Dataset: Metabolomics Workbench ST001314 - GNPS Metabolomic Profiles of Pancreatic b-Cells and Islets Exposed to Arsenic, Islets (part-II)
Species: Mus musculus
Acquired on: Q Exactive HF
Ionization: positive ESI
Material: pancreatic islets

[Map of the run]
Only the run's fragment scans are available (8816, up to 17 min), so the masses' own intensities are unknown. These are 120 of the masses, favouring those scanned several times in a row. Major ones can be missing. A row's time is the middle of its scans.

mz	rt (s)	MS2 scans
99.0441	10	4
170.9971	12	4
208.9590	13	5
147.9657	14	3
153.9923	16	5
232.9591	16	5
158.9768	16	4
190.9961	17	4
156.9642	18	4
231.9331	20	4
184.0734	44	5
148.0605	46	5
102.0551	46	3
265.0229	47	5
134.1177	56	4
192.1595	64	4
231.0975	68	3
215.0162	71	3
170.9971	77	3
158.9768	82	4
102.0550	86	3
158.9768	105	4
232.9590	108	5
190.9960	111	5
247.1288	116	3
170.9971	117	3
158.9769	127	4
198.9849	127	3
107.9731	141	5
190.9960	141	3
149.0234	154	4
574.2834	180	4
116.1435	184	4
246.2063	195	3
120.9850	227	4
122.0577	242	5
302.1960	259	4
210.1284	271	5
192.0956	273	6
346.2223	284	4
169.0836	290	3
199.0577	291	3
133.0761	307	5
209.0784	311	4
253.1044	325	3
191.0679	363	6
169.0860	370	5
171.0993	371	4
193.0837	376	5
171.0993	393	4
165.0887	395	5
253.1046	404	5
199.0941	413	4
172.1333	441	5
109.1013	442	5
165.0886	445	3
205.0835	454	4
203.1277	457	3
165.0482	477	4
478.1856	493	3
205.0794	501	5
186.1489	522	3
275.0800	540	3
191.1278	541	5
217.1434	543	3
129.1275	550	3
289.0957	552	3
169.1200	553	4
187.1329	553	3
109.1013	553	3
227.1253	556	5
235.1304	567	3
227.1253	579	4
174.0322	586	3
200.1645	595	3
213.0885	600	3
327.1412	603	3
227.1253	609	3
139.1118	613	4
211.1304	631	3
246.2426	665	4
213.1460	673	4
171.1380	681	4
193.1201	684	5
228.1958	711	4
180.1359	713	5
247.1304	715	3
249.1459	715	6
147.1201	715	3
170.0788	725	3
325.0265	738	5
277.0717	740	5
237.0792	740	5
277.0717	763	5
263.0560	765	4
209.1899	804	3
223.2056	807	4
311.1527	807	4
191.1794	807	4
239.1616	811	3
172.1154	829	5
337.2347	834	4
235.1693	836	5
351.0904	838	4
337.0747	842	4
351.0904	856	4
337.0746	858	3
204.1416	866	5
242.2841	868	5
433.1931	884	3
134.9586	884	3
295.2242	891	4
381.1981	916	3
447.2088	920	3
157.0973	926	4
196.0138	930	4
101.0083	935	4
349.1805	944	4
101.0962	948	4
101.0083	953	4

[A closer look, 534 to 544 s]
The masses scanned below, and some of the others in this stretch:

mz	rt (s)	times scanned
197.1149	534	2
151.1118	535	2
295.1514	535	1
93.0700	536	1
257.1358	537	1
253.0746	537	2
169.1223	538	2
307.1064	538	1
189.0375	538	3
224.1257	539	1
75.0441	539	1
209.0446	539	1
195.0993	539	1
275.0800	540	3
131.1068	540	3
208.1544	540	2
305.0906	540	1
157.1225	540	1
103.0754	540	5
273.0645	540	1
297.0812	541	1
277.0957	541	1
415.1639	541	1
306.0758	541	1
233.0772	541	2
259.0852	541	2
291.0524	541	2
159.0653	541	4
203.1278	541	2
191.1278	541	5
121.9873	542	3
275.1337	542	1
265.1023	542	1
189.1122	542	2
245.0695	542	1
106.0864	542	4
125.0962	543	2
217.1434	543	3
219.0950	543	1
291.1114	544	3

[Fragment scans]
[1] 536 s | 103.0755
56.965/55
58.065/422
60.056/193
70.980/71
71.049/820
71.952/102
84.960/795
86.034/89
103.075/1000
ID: C5H11O2+; most likely C5H10O2 as [M+H]+. No structure assigned.

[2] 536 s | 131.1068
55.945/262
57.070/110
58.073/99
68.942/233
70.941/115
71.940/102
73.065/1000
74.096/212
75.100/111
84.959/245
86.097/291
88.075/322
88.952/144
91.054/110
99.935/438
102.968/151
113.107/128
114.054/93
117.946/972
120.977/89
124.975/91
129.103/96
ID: Not annotated.

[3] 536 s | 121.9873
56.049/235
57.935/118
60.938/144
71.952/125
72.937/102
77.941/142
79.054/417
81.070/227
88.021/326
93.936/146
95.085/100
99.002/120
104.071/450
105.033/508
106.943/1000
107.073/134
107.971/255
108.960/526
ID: Unknown.

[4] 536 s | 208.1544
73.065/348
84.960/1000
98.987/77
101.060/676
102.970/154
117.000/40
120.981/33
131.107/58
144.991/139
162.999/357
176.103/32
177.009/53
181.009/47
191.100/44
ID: C9H22NO4+; most likely C9H18O4 as [M+NH4]+. No structure assigned. Much of the strong signal is not assigned to this ion.

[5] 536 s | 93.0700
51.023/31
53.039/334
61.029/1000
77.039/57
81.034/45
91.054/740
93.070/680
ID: Tentative composition C7H9+.

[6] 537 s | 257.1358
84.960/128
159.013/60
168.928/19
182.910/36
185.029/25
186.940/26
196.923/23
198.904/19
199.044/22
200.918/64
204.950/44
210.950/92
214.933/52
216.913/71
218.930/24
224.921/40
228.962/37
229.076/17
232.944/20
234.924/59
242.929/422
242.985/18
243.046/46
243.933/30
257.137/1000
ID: Likely inorganic or metal-containing ion. Confidence 0.80.

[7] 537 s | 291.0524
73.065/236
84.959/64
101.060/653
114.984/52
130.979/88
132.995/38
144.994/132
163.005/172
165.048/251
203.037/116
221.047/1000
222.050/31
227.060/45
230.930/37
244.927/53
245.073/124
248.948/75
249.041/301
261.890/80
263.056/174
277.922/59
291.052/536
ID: Losses from the precursor: CO to 263.056, C2H2O to 249.041, C6H10O4 to 144.994.

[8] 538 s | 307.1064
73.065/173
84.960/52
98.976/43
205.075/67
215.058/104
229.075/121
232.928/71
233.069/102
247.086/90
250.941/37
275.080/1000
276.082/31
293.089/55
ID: Losses from the precursor: CH4O to 275.080.

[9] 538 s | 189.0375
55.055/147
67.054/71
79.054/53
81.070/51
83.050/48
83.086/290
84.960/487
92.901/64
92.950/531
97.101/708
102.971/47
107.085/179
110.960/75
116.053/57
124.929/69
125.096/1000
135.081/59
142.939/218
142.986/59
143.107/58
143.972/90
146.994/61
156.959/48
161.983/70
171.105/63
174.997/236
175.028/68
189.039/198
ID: Not annotated.

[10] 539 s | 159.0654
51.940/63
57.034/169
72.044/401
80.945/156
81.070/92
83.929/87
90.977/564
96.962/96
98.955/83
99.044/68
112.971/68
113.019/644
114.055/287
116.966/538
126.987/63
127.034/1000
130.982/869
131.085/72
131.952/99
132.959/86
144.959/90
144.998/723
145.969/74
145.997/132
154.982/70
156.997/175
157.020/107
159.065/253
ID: Unknown.

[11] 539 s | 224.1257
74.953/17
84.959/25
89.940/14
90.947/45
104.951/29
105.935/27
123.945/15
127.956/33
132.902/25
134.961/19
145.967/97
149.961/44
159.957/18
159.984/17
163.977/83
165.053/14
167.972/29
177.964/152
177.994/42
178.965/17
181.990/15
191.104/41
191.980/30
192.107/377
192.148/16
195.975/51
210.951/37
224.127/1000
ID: Ion formula C10H19NNaO3+; adduct and structure open. Another ion of the same compound would help confirm this.

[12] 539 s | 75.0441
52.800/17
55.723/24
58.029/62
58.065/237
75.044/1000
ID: C3H7O2+; most likely C3H6O2 as [M+H]+. No structure assigned.

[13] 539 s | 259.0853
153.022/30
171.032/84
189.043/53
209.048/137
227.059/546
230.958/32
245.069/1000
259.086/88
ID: Likely metal adduct ion. Confidence 0.89.

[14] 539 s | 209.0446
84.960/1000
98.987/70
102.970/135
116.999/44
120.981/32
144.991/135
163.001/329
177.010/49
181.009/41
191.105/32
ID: Probably not a sample metabolite as such: calcium adduct ion, CaC5H12N3O2Na+. Confidence 0.66.

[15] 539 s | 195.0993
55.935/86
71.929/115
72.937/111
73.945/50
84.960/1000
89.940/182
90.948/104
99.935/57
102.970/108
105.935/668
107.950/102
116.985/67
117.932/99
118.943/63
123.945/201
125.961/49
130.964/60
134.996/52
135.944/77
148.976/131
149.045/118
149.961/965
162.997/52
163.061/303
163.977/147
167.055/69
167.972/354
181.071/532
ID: Likely inorganic or metal-containing ion. Confidence 0.80.

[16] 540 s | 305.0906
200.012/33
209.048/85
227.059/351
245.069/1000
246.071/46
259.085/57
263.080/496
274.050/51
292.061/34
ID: Likely metal adduct ion. Confidence 0.54.

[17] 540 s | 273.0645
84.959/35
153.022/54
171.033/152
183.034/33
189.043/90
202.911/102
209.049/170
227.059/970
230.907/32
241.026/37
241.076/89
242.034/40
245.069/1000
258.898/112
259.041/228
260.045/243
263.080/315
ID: Losses from the precursor: CO to 245.069, CH2O2 to 227.059, CH2O2 + H2O to 209.049.

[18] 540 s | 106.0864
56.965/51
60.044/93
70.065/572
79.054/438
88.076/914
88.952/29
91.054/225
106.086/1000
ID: [M+H]+ of C4H11NO2; best candidate, uncertain: Diethanolamine, OCCNCCO. Confidence 0.56. Likely class: Organonitrogen compounds.
Structure candidates for C4H11NO2 [M+H]+, most likely first:
- 0.56 Diethanolamine, OCCNCCO
- 0.44 not listed
Annotated peaks:
- 106.086 = C4H12NO2+ precursor
- 88.076 = C4H10NO+
- 70.065 = C4H8N+
- 60.044 = C2H6NO+

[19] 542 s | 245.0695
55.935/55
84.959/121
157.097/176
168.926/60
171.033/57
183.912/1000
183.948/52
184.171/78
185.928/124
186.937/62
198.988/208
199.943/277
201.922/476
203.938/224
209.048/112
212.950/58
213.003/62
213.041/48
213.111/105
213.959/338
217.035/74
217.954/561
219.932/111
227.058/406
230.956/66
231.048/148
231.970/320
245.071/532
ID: Losses from the precursor: H2O to 227.058, 2 H2O to 209.048.

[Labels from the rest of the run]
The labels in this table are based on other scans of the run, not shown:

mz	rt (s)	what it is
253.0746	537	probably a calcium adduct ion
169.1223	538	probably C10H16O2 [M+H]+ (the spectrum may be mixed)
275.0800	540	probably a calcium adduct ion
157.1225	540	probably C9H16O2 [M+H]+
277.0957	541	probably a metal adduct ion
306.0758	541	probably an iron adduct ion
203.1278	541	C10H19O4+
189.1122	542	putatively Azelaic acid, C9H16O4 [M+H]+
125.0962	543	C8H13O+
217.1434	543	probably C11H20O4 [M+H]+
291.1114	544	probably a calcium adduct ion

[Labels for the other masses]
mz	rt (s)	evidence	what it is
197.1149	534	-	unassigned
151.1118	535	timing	probably [M+H-H2O]+ of the molecule that gives 169.1223 (C10H16O2)
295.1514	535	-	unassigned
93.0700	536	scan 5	tentatively C7H9+
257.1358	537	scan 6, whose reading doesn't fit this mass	unassigned
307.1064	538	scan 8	unassigned
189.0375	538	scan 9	unassigned
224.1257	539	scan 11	probably C10H19NNaO3+
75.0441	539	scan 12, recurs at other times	probably C3H6O2 [M+H]+ (perhaps background, or a peak's tail)
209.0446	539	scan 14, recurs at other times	probably a calcium adduct ion (perhaps background, or a peak's tail)
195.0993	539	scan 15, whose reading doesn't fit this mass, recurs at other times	unassigned (perhaps background, or a peak's tail)
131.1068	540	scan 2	unassigned
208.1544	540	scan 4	probably C9H18O4 [M+NH4]+ (the spectrum may be mixed)
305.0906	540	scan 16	probably a metal adduct ion
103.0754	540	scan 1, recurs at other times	probably C5H10O2 [M+H]+ (perhaps background, or a peak's tail)
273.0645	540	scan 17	unassigned
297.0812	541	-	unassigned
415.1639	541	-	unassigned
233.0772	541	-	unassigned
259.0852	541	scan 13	probably a metal adduct ion
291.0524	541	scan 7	unassigned
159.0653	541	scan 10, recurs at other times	unassigned (perhaps background, or a peak's tail)
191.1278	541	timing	probably [M+H]+ of the molecule that gives 208.1544 (C9H18O4)
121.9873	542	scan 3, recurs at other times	unassigned (perhaps background, or a peak's tail)
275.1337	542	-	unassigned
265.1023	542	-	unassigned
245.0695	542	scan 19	unassigned
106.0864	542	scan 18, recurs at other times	tentatively Diethanolamine, C4H11NO2 [M+H]+, usually a lab contaminant (perhaps background, or a peak's tail)
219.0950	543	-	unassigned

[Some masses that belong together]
- At 538 s, 2 masses probably come from one molecule, C10H16O2: 169.1223 [M+H]+ and 151.1118 [M+H-H2O]+.
- At 540 s, 2 masses probably come from one molecule, C9H18O4: 208.1544 [M+NH4]+ and 191.1278 [M+H]+.